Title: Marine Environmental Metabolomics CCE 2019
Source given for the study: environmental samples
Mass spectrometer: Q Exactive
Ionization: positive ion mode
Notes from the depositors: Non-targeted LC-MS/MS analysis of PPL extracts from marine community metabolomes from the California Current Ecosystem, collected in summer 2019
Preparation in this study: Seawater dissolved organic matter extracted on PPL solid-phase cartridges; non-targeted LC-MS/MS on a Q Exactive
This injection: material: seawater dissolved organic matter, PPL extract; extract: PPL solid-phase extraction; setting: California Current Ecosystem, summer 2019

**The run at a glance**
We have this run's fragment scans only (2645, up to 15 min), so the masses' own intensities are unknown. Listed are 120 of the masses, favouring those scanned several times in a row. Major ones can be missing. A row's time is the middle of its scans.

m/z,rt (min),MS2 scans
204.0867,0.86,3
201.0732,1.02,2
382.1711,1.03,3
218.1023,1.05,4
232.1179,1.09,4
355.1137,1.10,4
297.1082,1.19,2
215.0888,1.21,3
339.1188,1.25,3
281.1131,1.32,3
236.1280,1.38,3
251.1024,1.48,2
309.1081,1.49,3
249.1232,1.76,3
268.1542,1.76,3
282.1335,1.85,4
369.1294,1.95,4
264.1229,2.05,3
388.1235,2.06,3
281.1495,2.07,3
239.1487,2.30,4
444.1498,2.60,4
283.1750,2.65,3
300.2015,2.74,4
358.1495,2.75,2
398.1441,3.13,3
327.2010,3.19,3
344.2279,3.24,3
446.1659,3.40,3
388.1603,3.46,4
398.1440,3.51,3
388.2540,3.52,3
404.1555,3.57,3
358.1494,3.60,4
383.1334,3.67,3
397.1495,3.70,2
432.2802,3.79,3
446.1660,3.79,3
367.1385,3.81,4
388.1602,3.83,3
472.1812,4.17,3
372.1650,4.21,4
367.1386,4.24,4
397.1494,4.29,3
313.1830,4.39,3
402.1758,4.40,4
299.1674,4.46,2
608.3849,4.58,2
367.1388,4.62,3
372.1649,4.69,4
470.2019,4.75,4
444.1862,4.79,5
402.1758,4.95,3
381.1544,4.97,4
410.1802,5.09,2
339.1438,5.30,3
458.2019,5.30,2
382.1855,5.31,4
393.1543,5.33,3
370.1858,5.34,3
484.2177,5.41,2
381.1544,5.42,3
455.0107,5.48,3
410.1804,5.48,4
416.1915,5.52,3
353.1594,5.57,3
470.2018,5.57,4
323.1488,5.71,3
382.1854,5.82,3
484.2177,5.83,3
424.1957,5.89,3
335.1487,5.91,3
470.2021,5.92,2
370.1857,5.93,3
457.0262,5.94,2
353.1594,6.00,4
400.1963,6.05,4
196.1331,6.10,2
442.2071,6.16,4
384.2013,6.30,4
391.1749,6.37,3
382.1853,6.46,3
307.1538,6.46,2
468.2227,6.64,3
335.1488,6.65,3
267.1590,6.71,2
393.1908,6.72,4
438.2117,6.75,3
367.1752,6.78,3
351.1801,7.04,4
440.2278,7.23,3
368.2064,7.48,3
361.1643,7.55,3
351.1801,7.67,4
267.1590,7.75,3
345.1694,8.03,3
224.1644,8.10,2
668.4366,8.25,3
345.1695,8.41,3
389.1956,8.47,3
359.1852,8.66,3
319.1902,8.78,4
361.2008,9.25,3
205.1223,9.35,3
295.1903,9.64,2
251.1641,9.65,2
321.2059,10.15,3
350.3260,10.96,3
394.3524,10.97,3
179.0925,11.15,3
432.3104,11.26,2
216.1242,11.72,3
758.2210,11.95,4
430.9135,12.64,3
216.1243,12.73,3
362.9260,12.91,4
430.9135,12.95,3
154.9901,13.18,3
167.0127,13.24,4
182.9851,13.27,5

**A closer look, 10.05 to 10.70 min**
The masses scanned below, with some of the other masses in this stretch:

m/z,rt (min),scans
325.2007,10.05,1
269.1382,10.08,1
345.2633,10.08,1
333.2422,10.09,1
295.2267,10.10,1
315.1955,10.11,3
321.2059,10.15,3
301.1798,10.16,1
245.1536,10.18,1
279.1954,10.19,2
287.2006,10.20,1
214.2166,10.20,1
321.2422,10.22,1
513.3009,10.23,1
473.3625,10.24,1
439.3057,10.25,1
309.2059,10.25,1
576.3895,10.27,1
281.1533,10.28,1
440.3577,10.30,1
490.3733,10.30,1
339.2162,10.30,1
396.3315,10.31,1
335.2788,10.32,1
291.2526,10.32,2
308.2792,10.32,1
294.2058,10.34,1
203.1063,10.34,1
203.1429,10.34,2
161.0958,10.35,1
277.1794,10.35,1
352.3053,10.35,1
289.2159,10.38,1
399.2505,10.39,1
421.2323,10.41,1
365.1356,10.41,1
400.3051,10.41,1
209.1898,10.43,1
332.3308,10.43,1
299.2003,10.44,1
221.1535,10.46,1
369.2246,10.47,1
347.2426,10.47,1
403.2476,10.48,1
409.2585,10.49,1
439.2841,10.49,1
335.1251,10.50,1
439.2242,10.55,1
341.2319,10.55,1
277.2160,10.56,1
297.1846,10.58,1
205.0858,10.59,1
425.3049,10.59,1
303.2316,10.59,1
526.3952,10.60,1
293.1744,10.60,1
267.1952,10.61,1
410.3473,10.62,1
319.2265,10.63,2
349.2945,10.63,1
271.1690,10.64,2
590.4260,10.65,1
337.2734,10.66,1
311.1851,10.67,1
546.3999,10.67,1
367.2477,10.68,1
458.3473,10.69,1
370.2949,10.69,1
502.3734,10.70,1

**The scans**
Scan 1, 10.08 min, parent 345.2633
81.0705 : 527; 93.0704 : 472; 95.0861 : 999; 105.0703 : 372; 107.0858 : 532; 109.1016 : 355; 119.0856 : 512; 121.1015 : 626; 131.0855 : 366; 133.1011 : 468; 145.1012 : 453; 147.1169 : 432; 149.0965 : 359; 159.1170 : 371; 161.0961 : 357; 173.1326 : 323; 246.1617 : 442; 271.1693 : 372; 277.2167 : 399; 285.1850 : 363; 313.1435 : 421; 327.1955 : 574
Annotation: A weak lead: FA 18:1;O3 methyl ester, C19H36O5, [M+H]+.
Assigned peaks:
  277.2167 C18H29O2+
  173.1326 C13H17+
  149.0965 C10H13O+
  147.1169 C11H15+
  131.0855 C10H11+
  119.0856 C9H11+
  109.1016 C8H13+
  107.0858 C8H11+
  105.0703 C8H9+
  95.0861 C7H11+
  93.0704 C7H9+
  81.0705 C6H9+

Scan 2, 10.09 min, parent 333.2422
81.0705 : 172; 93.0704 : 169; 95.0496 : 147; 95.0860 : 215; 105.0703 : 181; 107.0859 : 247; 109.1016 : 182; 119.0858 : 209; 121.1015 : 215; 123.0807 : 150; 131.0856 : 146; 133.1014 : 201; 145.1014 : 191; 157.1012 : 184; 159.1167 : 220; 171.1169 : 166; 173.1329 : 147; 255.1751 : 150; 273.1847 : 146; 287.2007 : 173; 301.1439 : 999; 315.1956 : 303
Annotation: Ion C21H33O3+, likely [M+H]+ of C21H32O3; structure open.
Assigned peaks:
  287.2007 C19H27O2+ (loss of C2H6O)
  273.1847 C18H25O2+ (loss of C3H8O)
  255.1751 C18H23O+
  173.1329 C13H17+
  171.1169 C13H15+
  131.0856 C10H11+
  123.0807 C8H11O+
  119.0858 C9H11+
  109.1016 C8H13+
  107.0859 C8H11+
  105.0703 C8H9+
  95.0860 C7H11+
  95.0496 C6H7O+
  93.0704 C7H9+
  81.0705 C6H9+

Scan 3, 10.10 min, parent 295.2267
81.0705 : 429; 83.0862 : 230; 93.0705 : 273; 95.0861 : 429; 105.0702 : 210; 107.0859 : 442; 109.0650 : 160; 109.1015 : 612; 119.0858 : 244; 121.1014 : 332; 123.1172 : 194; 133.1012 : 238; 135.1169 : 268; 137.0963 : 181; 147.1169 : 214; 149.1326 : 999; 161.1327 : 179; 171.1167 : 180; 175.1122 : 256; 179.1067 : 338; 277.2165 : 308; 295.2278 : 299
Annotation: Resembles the [M+H]+ spectrum of FA 18:4 (m/z 277.2162); the precursor differs by +H2O. 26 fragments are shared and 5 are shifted. Ion formula C18H31O3+. The formula is firmer than the structure.
Assigned peaks:
  295.2278 C18H31O3+ (precursor)
  277.2165 C18H29O2+ (loss of H2O)
  179.1067 C11H15O2+
  161.1327 C12H17+
  149.1326 C11H17+
  147.1169 C11H15+
  137.0963 C9H13O+
  135.1169 C10H15+
  123.1172 C9H15+
  119.0858 C9H11+
  109.1015 C8H13+
  109.0650 C7H9O+
  107.0859 C8H11+
  105.0702 C8H9+
  95.0861 C7H11+
  93.0705 C7H9+
  83.0862 C6H11+
  81.0705 C6H9+

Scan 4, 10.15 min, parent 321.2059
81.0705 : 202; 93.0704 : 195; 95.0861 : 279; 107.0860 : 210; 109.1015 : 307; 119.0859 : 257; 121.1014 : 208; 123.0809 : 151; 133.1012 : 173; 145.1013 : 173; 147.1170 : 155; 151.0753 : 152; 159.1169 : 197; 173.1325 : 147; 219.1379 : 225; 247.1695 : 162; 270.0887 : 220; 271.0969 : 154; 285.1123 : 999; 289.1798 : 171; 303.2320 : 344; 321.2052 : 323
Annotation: Ion formula C19H29O4+; adduct and structure open.
Assigned peaks:
  321.2052 C19H29O4+ (precursor)
  289.1798 C18H25O3+ (loss of CH4O)
  247.1695 C16H23O2+ (loss of C3H6O2)
  219.1379 C14H19O2+
  173.1325 C13H17+
  151.0753 C9H11O2+
  147.1170 C11H15+
  123.0809 C8H11O+
  119.0859 C9H11+
  109.1015 C8H13+
  107.0860 C8H11+
  95.0861 C7H11+
  93.0704 C7H9+
  81.0705 C6H9+

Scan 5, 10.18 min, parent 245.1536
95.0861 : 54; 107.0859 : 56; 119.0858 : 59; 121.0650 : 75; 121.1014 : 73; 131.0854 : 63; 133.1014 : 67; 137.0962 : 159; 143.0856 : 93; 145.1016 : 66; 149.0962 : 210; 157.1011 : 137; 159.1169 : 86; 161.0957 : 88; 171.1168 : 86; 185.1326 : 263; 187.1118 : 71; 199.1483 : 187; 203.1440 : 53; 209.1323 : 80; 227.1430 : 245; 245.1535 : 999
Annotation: Ion formula C16H21O2+; adduct and structure open.
Assigned peaks:
  245.1535 C16H21O2+ (precursor)
  227.1430 C16H19O+ (loss of H2O)
  209.1323 C16H17+ (loss of 2 H2O)
  203.1440 C14H19O+ (loss of C2H2O)
  199.1483 C15H19+ (loss of CH2O2)
  187.1118 C13H15O+ (loss of C3H6O)
  185.1326 C14H17+ (loss of C2H4O2)
  171.1168 C13H15+ (loss of C3H6O2)
  149.0962 C10H13O+ (loss of C6H8O)
  143.0856 C11H11+
  137.0962 C9H13O+
  131.0854 C10H11+
  121.0650 C8H9O+
  119.0858 C9H11+
  107.0859 C8H11+
  95.0861 C7H11+

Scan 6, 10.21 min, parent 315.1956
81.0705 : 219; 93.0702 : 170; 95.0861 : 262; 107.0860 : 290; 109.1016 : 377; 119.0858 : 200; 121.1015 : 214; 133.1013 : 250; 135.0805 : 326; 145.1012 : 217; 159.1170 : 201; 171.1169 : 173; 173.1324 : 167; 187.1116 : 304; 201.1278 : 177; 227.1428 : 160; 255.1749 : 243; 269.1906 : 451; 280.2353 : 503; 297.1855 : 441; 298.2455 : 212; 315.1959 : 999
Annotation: Ion formula C20H27O3+; adduct and structure open.
Assigned peaks:
  315.1959 C20H27O3+ (precursor)
  297.1855 C20H25O2+ (loss of H2O)
  269.1906 C19H25O+ (loss of CH2O2)
  255.1749 C18H23O+ (loss of C2H4O2)
  227.1428 C16H19O+ (loss of C4H8O2)
  201.1278 C14H17O+
  187.1116 C13H15O+
  173.1324 C13H17+
  171.1169 C13H15+
  119.0858 C9H11+
  109.1016 C8H13+
  107.0860 C8H11+
  95.0861 C7H11+
  93.0702 C7H9+
  81.0705 C6H9+

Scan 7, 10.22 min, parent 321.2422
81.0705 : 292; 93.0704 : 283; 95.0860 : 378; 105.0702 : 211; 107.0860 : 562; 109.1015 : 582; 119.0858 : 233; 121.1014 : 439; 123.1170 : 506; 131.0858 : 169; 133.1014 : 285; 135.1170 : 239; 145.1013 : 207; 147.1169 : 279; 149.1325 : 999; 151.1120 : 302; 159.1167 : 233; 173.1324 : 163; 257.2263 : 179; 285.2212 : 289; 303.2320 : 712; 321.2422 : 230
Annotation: Ion C20H33O3+, likely [M+H]+ of C20H32O3; structure open. Class: Prenol lipids.
Assigned peaks:
  321.2422 C20H33O3+ (precursor)
  303.2320 C20H31O2+ (loss of H2O)
  285.2212 C20H29O+ (loss of 2 H2O)
  257.2263 C19H29+ (loss of CH2O2 + H2O)
  173.1324 C13H17+
  151.1120 C10H15O+
  149.1325 C11H17+
  147.1169 C11H15+
  135.1170 C10H15+
  131.0858 C10H11+
  123.1170 C9H15+
  119.0858 C9H11+
  109.1015 C8H13+
  107.0860 C8H11+
  105.0702 C8H9+
  95.0860 C7H11+
  93.0704 C7H9+
  81.0705 C6H9+

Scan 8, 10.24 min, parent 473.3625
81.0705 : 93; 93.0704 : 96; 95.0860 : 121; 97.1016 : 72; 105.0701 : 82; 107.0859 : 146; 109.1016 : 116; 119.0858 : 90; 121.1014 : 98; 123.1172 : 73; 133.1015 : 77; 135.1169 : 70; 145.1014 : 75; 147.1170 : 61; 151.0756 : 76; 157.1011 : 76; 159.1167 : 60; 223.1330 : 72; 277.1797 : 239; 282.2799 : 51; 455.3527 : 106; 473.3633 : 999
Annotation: Ion formula C30H49O4+; adduct and structure open.
Assigned peaks:
  473.3633 C30H49O4+ (precursor)
  455.3527 C30H47O3+ (loss of H2O)
  277.1797 C17H25O3+
  223.1330 C13H19O3+
  151.0756 C9H11O2+
  147.1170 C11H15+
  135.1169 C10H15+
  123.1172 C9H15+
  119.0858 C9H11+
  109.1016 C8H13+
  107.0859 C8H11+
  105.0701 C8H9+
  97.1016 C7H13+
  95.0860 C7H11+
  93.0704 C7H9+
  81.0705 C6H9+

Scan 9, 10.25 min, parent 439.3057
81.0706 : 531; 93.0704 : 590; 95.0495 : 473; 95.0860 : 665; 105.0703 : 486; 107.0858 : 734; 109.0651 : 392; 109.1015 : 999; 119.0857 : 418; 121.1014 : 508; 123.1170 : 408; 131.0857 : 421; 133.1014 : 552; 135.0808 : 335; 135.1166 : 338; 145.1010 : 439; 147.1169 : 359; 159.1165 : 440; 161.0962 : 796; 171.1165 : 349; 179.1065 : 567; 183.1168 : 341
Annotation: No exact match. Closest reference: 2-[(E)-11-hydroxy-6-(hydroxymethyl)-2,4,8,10-tetramethyldodec-2-enylidene]-4-methylpentanedioic acid, CC(=CC(C)CC(CO)CC(C)CC(C)C(C)O)C=C(CC(C)C(=O)O)C(=O)O ([M+H]+ 413.2898), shifted by +26.0157 (+C2H2). (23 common, 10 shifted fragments) That gives C25H42O6 ([M+H]+). The scaffold is a hypothesis.
Assigned peaks:
  183.1168 C14H15+
  171.1165 C13H15+
  147.1169 C11H15+
  135.1166 C10H15+
  131.0857 C10H11+
  123.1170 C9H15+
  119.0857 C9H11+
  109.1015 C8H13+
  109.0651 C7H9O+
  107.0858 C8H11+
  105.0703 C8H9+
  95.0860 C7H11+
  95.0495 C6H7O+
  93.0704 C7H9+
  81.0706 C6H9+

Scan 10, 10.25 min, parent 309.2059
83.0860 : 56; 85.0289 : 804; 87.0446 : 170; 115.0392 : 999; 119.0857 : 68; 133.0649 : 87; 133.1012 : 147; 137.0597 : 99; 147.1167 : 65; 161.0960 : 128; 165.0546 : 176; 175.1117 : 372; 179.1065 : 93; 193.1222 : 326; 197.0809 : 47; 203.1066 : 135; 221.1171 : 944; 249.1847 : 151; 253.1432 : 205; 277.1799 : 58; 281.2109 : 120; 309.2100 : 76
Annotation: Ion C18H29O4+, likely [M+H]+ of C18H28O4; structure open.
Assigned peaks:
  309.2100 C18H29O4+ (precursor)
  281.2109 C17H29O3+ (loss of CO)
  277.1799 C17H25O3+ (loss of CH4O)
  253.1432 C14H21O4+ (loss of C4H8)
  249.1847 C16H25O2+ (loss of C2H4O2)
  221.1171 C13H17O3+ (loss of C5H12O)
  197.0809 C10H13O4+
  193.1222 C12H17O2+
  179.1065 C11H15O2+
  175.1117 C12H15O+
  165.0546 C9H9O3+
  147.1167 C11H15+
  137.0597 C8H9O2+
  133.0649 C9H9O+
  119.0857 C9H11+
  115.0392 C5H7O3+
  87.0446 C4H7O2+
  85.0289 C4H5O2+
  83.0860 C6H11+

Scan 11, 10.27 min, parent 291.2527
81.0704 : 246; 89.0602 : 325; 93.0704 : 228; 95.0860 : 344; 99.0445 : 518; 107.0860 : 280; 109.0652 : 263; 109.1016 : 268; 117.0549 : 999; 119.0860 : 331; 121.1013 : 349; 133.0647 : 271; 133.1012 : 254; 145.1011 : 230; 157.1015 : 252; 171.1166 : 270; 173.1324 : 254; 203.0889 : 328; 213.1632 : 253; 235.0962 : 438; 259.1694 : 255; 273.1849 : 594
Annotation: Ion C16H35O4+, likely [M+H]+ of C16H34O4; structure open.
Assigned peaks:
  119.0860 C9H11+
  117.0549 C5H9O3+
  109.1016 C8H13+
  109.0652 C7H9O+
  107.0860 C8H11+
  99.0445 C5H7O2+
  95.0860 C7H11+
  93.0704 C7H9+
  81.0704 C6H9+

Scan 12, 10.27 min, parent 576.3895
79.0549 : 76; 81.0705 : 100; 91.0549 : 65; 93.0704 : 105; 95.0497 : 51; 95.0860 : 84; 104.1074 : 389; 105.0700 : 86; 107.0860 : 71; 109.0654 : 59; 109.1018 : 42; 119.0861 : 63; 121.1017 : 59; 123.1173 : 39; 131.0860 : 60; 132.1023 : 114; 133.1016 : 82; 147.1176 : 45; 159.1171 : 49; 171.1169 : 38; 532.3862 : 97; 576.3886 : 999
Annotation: Tentative formulas, best first: C33H54NO7+, score 0.86. Under C33H54NO7+: fragment formulas: 171.1169 C13H15+, 147.1176 C11H15+, 132.1023 C6H14NO2+, 131.0860 C10H11+, 123.1173 C9H15+, 119.0861 C9H11+, 109.1018 C8H13+, 109.0654 C7H9O+, 107.0860 C8H11+, 105.0700 C8H9+, 104.1074 C5H14NO+, 95.0860 C7H11+, 95.0497 C6H7O+, 93.0704 C7H9+, 91.0549 C7H7+, 81.0705 C6H9+, 79.0549 C6H7+.

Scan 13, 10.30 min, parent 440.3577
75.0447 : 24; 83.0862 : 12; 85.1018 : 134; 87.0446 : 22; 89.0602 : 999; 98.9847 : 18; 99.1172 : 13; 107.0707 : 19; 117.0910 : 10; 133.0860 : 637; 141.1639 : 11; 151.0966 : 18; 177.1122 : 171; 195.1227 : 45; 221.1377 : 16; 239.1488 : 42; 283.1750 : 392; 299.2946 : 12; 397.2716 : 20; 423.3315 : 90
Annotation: Ion C22H50NO7+, likely [M+NH4]+ of C22H46O7; structure open. Class: Organooxygen compounds.
Assigned peaks:
  423.3315 C22H47O7+ (loss of NH3)
  283.1750 C12H27O7+
  239.1488 C10H23O6+
  195.1227 C8H19O5+
  177.1122 C8H17O4+
  89.0602 C4H9O2+
  85.1018 C6H13+
Candidates for C22H46O7 [M+NH4]+, with the chance of each:
  CCCCCCCCCCOCCOCCOCCOCCOCCOCCO (45%)
  CC(C)CCCCCCCOCCOCCOCCOCCOCCOCCO (6%)
  something else (49%)

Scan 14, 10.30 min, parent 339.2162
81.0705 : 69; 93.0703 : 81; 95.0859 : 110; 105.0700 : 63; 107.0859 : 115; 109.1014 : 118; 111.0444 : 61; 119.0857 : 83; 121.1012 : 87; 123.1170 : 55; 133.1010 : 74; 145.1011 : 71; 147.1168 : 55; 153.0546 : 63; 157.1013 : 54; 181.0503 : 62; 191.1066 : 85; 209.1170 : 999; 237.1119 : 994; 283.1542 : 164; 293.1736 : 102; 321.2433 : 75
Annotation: Ion C19H31O5+, likely [M+H]+ of C19H30O5; structure open.
Assigned peaks:
  283.1542 C15H23O5+ (loss of C4H8)
  237.1119 C13H17O4+
  209.1170 C12H17O3+
  191.1066 C12H15O2+
  181.0503 C9H9O4+
  153.0546 C8H9O3+
  147.1168 C11H15+
  123.1170 C9H15+
  119.0857 C9H11+
  111.0444 C6H7O2+
  109.1014 C8H13+
  107.0859 C8H11+
  105.0700 C8H9+
  95.0859 C7H11+
  93.0703 C7H9+
  81.0705 C6H9+

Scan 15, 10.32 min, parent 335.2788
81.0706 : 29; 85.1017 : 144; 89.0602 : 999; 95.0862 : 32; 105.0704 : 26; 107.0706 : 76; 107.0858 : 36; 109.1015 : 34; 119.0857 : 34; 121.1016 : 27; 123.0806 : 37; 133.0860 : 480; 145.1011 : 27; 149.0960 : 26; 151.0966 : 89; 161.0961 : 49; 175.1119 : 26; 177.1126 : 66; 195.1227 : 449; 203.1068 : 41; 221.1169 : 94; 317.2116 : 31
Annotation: Ion C18H39O5+, likely [M+H]+ of C18H38O5; structure open. Class: Organooxygen compounds.
Assigned peaks:
  195.1227 C8H19O5+
  151.0966 C6H15O4+
  107.0706 C4H11O3+
  85.1017 C6H13+

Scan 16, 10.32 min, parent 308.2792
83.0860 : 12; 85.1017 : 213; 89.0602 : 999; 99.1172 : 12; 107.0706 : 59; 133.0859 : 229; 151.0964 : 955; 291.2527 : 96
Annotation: Comes out with scan 11, and together they fit one molecule, C16H34O4, as [M+H]+ there and [M+NH4]+ here. [M+NH4]+ of C16H34O4; a weak lead is 2-[2-(2-decoxyethoxy)ethoxy]ethanol, CCCCCCCCCCOCCOCCOCCO or something close to it. Class: Organooxygen compounds.
Assigned peaks:
  151.0964 C6H15O4+
  107.0706 C4H11O3+
  85.1017 C6H13+

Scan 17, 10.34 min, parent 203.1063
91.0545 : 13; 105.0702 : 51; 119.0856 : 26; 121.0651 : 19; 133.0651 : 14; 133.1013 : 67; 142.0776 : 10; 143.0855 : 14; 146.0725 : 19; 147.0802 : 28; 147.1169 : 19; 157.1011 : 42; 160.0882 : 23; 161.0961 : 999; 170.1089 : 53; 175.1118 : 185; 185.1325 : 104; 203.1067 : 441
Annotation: Ion formula C13H15O2+; adduct and structure open.
Assigned peaks:
  203.1067 C13H15O2+ (precursor)
  175.1118 C12H15O+ (loss of CO)
  105.0702 C8H9+ (loss of C5H6O2)

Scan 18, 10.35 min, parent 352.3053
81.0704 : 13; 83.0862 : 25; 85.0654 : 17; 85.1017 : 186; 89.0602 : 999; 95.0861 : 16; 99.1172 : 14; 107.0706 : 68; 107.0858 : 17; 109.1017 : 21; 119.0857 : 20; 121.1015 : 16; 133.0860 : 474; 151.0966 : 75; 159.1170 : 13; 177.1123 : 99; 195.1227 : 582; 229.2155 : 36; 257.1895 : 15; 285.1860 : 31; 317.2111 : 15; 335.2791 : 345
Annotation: Comes out with scan 15, and together they fit one molecule, C18H38O5, as [M+H]+ there and [M+NH4]+ here. That would make the ion C18H42NO5+.
Assigned peaks:
  335.2791 C18H39O5+ (loss of NH3)
  195.1227 C8H19O5+
  151.0966 C6H15O4+
  107.0706 C4H11O3+
  85.1017 C6H13+
Candidates for C18H38O5 [M+NH4]+, with the chance of each:
  2-[2-[2-(2-decoxyethoxy)ethoxy]ethoxy]ethanol, CCCCCCCCCCOCCOCCOCCOCCO (37%)
  2-[2-[2-[2-(8-methylnonoxy)ethoxy]ethoxy]ethoxy]ethanol, CC(C)CCCCCCCOCCOCCOCCOCCO (5%)
  something else (58%)

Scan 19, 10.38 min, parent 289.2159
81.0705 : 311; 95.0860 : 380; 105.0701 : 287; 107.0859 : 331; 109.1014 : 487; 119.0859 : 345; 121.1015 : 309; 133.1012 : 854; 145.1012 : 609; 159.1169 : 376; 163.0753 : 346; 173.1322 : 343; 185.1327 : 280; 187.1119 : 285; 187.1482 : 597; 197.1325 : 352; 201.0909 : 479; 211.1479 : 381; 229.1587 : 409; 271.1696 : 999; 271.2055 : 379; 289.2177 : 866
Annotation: Ion formula C19H29O2+; adduct and structure open.
Assigned peaks:
  289.2177 C19H29O2+ (precursor)
  271.2055 C19H27O+ (loss of H2O)
  229.1587 C16H21O+ (loss of C3H8O)
  211.1479 C16H19+
  187.1482 C14H19+
  187.1119 C13H15O+
  185.1327 C14H17+
  173.1322 C13H17+
  163.0753 C10H11O2+
  119.0859 C9H11+
  109.1014 C8H13+
  107.0859 C8H11+
  105.0701 C8H9+
  95.0860 C7H11+
  81.0705 C6H9+

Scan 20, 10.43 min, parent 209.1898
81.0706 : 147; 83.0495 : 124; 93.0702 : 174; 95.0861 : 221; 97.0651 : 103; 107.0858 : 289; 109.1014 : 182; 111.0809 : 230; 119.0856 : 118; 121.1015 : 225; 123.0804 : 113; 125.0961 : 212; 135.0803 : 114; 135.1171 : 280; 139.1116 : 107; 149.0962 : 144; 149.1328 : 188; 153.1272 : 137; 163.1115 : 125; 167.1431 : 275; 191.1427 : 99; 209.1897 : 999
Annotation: Ion formula C14H25O+; adduct and structure open.
Assigned peaks:
  209.1897 C14H25O+ (precursor)
  167.1431 C11H19O+ (loss of C3H6)
  153.1272 C10H17O+ (loss of C4H8)
  149.1328 C11H17+ (loss of C3H8O)
  139.1116 C9H15O+ (loss of C5H10)
  135.1171 C10H15+ (loss of C4H10O)
  125.0961 C8H13O+ (loss of C6H12)
  123.0804 C8H11O+ (loss of C6H14)
  111.0809 C7H11O+ (loss of C7H14)
  109.1014 C8H13+
  107.0858 C8H11+
  97.0651 C6H9O+
  95.0861 C7H11+
  93.0702 C7H9+
  83.0495 C5H7O+
  81.0706 C6H9+

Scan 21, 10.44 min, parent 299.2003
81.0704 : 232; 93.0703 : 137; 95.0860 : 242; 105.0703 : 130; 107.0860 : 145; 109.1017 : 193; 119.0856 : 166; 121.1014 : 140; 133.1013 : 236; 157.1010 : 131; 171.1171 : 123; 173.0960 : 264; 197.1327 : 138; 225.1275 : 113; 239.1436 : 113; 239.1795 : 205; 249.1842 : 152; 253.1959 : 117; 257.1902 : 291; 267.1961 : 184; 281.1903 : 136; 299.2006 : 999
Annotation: Ion formula C20H27O2+; adduct and structure open.
Assigned peaks:
  299.2006 C20H27O2+ (precursor)
  281.1903 C20H25O+ (loss of H2O)
  257.1902 C18H25O+ (loss of C2H2O)
  253.1959 C19H25+ (loss of CH2O2)
  239.1795 C18H23+ (loss of C2H4O2)
  239.1436 C17H19O+ (loss of C3H8O)
  225.1275 C16H17O+ (loss of C4H10O)
  197.1327 C15H17+
  171.1171 C13H15+
  119.0856 C9H11+
  109.1017 C8H13+
  107.0860 C8H11+
  105.0703 C8H9+
  95.0860 C7H11+
  93.0703 C7H9+
  81.0704 C6H9+

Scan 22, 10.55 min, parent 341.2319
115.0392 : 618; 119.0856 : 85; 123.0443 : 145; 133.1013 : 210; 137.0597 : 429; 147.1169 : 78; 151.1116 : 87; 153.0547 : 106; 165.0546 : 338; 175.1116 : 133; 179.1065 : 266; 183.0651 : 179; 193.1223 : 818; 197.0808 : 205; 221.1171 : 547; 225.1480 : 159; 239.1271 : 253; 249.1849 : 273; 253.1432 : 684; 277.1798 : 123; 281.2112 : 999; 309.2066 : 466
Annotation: Ion C19H33O5+, likely [M+H]+ of C19H32O5; structure open.
Assigned peaks:
  309.2066 C18H29O4+ (loss of CH4O)
  281.2112 C17H29O3+ (loss of C2H4O2)
  277.1798 C17H25O3+
  253.1432 C14H21O4+ (loss of C5H12O)
  249.1849 C16H25O2+ (loss of C3H8O3)
  197.0808 C10H13O4+
  193.1223 C12H17O2+
  183.0651 C9H11O4+
  179.1065 C11H15O2+
  175.1116 C12H15O+
  165.0546 C9H9O3+
  153.0547 C8H9O3+
  151.1116 C10H15O+
  147.1169 C11H15+
  137.0597 C8H9O2+
  123.0443 C7H7O2+
  119.0856 C9H11+
  115.0392 C5H7O3+

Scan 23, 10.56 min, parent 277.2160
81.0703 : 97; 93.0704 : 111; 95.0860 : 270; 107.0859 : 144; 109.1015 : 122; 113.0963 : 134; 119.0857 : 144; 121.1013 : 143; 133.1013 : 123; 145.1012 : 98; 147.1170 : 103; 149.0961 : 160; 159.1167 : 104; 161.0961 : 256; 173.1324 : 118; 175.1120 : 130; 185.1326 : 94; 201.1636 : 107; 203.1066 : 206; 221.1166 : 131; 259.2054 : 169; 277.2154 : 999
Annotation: Ion formula C18H29O2+; adduct and structure open.
Assigned peaks:
  277.2154 C18H29O2+ (precursor)
  259.2054 C18H27O+ (loss of H2O)
  201.1636 C15H21+ (loss of C3H8O2)
  175.1120 C12H15O+
  173.1324 C13H17+
  149.0961 C10H13O+
  147.1170 C11H15+
  119.0857 C9H11+
  113.0963 C7H13O+
  109.1015 C8H13+
  107.0859 C8H11+
  95.0860 C7H11+
  93.0704 C7H9+
  81.0703 C6H9+

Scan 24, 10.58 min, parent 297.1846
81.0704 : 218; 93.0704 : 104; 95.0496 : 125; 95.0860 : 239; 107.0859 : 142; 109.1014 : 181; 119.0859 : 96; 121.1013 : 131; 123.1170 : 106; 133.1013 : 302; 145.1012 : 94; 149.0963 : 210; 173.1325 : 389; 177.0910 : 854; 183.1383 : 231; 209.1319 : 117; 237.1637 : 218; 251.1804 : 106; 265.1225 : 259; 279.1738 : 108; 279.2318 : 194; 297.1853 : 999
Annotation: Ion formula C20H25O2+; adduct and structure open.
Assigned peaks:
  297.1853 C20H25O2+ (precursor)
  251.1804 C19H23+ (loss of CH2O2)
  237.1637 C18H21+ (loss of C2H4O2)
  183.1383 C11H19O2+
  177.0910 C11H13O2+
  173.1325 C13H17+
  149.0963 C10H13O+
  123.1170 C9H15+
  119.0859 C9H11+
  109.1014 C8H13+
  107.0859 C8H11+
  95.0860 C7H11+
  95.0496 C6H7O+
  93.0704 C7H9+
  81.0704 C6H9+

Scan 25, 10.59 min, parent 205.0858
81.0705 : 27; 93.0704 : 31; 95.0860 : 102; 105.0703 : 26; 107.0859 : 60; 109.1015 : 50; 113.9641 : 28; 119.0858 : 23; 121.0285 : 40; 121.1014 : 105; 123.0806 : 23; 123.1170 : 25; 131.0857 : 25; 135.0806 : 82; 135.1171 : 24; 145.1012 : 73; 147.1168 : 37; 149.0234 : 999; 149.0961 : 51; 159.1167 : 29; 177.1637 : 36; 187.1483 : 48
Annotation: Ion formula C12H13O3+; adduct and structure open. Class: Benzene and substituted derivatives.
Assigned peaks:
  149.0961 C10H13O+ (loss of C2O2)
  149.0234 C8H5O3+ (loss of C4H8)
  121.0285 C7H5O2+ (loss of C5H8O)
  107.0859 C8H11+ (loss of C4H2O3)

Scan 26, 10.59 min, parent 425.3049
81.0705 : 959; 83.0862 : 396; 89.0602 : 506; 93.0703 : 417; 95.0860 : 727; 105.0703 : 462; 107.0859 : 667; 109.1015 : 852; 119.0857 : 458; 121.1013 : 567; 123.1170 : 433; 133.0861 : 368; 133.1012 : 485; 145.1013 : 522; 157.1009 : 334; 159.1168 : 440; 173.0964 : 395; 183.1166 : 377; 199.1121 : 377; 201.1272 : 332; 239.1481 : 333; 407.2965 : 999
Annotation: Ion formula C28H41O3+; adduct and structure open.
Assigned peaks:
  407.2965 C28H39O2+ (loss of H2O)
  201.1272 C14H17O+
  199.1121 C14H15O+
  183.1166 C14H15+
  123.1170 C9H15+
  119.0857 C9H11+
  109.1015 C8H13+
  107.0859 C8H11+
  105.0703 C8H9+
  95.0860 C7H11+
  93.0703 C7H9+
  83.0862 C6H11+
  81.0705 C6H9+

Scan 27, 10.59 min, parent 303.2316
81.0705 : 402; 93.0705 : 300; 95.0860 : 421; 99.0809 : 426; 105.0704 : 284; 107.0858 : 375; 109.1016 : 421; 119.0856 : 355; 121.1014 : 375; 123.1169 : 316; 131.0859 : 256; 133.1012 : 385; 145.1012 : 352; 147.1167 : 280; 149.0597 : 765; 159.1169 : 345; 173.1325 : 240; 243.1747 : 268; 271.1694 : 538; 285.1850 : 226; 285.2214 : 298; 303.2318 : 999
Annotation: Ion formula C20H31O2+; adduct and structure open.
Assigned peaks:
  303.2318 C20H31O2+ (precursor)
  285.2214 C20H29O+ (loss of H2O)
  243.1747 C17H23O+ (loss of C3H8O)
  173.1325 C13H17+
  149.0597 C9H9O2+
  147.1167 C11H15+
  131.0859 C10H11+
  123.1169 C9H15+
  119.0856 C9H11+
  109.1016 C8H13+
  107.0858 C8H11+
  105.0704 C8H9+
  99.0809 C6H11O+
  95.0860 C7H11+
  93.0705 C7H9+
  81.0705 C6H9+

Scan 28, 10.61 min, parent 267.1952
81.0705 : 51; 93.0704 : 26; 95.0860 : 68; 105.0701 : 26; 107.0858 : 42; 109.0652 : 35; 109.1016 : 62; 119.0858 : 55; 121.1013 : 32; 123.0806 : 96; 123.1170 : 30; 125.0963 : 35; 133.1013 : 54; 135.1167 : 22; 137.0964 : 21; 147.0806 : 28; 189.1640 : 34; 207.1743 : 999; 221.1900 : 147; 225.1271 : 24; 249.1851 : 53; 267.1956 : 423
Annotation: Ion formula C16H27O3+; adduct and structure open.
Assigned peaks:
  267.1956 C16H27O3+ (precursor)
  249.1851 C16H25O2+ (loss of H2O)
  221.1900 C15H25O+ (loss of CH2O2)
  207.1743 C14H23O+ (loss of C2H4O2)
  123.0806 C8H11O+
  119.0858 C9H11+
  109.1016 C8H13+
  107.0858 C8H11+
  95.0860 C7H11+
  81.0705 C6H9+

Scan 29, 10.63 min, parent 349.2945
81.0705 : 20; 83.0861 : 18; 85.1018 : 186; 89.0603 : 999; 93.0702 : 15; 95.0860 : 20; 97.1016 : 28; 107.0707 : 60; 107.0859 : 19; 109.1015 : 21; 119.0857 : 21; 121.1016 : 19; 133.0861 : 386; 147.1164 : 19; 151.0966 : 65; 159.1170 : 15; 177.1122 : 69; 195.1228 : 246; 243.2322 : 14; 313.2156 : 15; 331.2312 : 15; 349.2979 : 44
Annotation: Ion C19H41O5+, likely [M+H]+ of C19H40O5; structure open. Class: Organooxygen compounds.
Assigned peaks:
  349.2979 C19H41O5+ (precursor)
  195.1228 C8H19O5+
  151.0966 C6H15O4+
  107.0707 C4H11O3+
  85.1018 C6H13+
Candidates for C19H40O5 [M+H]+, with the chance of each:
  2-[2-[2-(2-undecoxyethoxy)ethoxy]ethoxy]ethanol, CCCCCCCCCCCOCCOCCOCCOCCO (43%)
  2-[2-[2-[2-(3-methyldecoxy)ethoxy]ethoxy]ethoxy]ethanol, CCCCCCCC(C)CCOCCOCCOCCOCCO (6%)
  2-[2-[2-[2-(2-methyldecoxy)ethoxy]ethoxy]ethoxy]ethanol, CCCCCCCCC(C)COCCOCCOCCOCCO (5%)
  2-[2-[2-[2-(9-methyldecoxy)ethoxy]ethoxy]ethoxy]ethanol, CC(C)CCCCCCCCOCCOCCOCCOCCO (4%)
  2-[2-[2-[2-(4-methyldecoxy)ethoxy]ethoxy]ethoxy]ethanol, CCCCCCC(C)CCCOCCOCCOCCOCCO (3%)
  something else (39%)

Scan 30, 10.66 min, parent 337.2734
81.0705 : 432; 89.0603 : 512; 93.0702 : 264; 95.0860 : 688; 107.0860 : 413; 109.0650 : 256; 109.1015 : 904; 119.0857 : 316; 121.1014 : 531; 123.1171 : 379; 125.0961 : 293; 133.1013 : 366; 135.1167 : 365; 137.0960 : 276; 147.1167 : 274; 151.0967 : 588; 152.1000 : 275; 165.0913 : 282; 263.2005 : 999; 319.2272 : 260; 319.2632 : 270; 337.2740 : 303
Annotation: Ion formula C21H37O3+; adduct and structure open.
Assigned peaks:
  337.2740 C21H37O3+ (precursor)
  319.2632 C21H35O2+ (loss of H2O)
  263.2005 C17H27O2+ (loss of C4H10O)
  165.0913 C10H13O2+
  147.1167 C11H15+
  137.0960 C9H13O+
  135.1167 C10H15+
  125.0961 C8H13O+
  123.1171 C9H15+
  119.0857 C9H11+
  109.1015 C8H13+
  109.0650 C7H9O+
  107.0860 C8H11+
  95.0860 C7H11+
  93.0702 C7H9+
  81.0705 C6H9+

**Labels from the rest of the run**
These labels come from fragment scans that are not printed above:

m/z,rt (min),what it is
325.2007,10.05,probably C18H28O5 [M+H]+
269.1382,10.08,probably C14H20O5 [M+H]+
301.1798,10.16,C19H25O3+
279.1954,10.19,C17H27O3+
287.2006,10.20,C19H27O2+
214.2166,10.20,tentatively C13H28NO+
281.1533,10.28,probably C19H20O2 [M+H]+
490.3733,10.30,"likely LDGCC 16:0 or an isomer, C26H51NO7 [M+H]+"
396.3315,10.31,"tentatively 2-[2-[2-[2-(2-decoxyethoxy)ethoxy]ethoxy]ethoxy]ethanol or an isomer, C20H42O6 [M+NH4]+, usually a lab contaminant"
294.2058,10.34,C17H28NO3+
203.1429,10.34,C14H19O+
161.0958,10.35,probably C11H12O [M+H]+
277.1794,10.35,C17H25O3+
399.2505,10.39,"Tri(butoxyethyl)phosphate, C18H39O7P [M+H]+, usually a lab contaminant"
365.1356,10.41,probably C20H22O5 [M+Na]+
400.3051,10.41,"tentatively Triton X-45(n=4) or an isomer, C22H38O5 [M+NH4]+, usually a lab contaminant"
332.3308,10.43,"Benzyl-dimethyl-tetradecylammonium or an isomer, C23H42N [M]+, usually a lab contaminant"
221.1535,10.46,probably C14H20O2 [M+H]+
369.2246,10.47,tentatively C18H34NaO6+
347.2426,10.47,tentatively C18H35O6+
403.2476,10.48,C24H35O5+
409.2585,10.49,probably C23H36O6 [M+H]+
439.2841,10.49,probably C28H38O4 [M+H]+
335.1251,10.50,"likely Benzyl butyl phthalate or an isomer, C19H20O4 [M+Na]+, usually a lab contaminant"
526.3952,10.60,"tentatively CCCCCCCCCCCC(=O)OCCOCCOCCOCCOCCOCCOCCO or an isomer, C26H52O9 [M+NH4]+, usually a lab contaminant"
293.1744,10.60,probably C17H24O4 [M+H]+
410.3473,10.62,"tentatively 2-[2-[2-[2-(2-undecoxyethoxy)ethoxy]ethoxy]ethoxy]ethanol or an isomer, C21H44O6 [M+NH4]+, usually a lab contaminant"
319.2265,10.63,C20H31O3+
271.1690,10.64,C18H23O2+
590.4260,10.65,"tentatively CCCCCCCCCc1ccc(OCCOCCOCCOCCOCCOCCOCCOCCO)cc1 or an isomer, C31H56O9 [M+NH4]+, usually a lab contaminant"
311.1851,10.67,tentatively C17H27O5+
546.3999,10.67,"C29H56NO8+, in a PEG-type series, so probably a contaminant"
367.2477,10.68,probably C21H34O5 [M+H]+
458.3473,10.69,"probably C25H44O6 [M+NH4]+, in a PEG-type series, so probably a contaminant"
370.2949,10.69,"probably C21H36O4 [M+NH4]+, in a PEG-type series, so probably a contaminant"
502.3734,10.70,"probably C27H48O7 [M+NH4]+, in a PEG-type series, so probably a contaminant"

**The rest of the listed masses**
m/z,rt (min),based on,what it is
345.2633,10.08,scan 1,"tentatively FA 18:1;O3 methyl ester, C19H36O5 [M+H]+"
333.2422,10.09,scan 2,probably C21H32O3 [M+H]+
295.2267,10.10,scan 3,C18H31O3+
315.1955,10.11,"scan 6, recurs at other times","C20H27O3+ (perhaps background, or a peak's tail)"
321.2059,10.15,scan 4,C19H29O4+
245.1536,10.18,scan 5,C16H21O2+
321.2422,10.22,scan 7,probably C20H32O3 [M+H]+
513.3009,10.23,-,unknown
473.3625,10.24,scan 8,C30H49O4+
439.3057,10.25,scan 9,probably C25H42O6 [M+H]+
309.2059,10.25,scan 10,probably C18H28O4 [M+H]+
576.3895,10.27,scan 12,unknown
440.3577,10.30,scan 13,probably C22H46O7 [M+NH4]+
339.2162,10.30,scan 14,probably C19H30O5 [M+H]+
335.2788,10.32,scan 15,probably C18H38O5 [M+H]+
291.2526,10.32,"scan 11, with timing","probably [M+H]+ of the molecule that gives 308.2792 (tentatively 2-[2-(2-decoxyethoxy)ethoxy]ethanol or an isomer), usually a lab contaminant"
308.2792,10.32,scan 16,"tentatively 2-[2-(2-decoxyethoxy)ethoxy]ethanol or an isomer, C16H34O4 [M+NH4]+, usually a lab contaminant"
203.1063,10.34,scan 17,C13H15O2+
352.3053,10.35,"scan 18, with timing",probably [M+NH4]+ of the molecule that gives 335.2788 (C18H38O5)
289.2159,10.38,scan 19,C19H29O2+
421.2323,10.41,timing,"probably [M+Na]+ of the molecule that gives 399.2505 (Tri(butoxyethyl)phosphate), usually a lab contaminant"
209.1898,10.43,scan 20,C14H25O+
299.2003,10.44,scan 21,C20H27O2+
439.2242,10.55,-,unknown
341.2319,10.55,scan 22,probably C19H32O5 [M+H]+
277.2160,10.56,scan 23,C18H29O2+
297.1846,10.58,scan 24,C20H25O2+
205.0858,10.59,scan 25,C12H13O3+
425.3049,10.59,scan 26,C28H41O3+
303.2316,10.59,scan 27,C20H31O2+
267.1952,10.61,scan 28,C16H27O3+
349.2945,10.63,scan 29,probably C19H40O5 [M+H]+
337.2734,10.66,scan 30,C21H37O3+

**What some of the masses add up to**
- At 10.32 min, 2 masses probably come from one molecule, C18H38O5: 335.2788 [M+H]+ and 352.3053 [M+NH4]+.
- At 10.32 min, 2 masses probably come from one molecule, tentatively 2-[2-(2-decoxyethoxy)ethoxy]ethanol or an isomer (C16H34O4), usually a lab contaminant: 308.2792 [M+NH4]+ and 291.2526 [M+H]+.
- At 10.39 min, 2 masses probably come from one molecule, Tri(butoxyethyl)phosphate (C18H39O7P), usually a lab contaminant: 399.2505 [M+H]+ and 421.2323 [M+Na]+.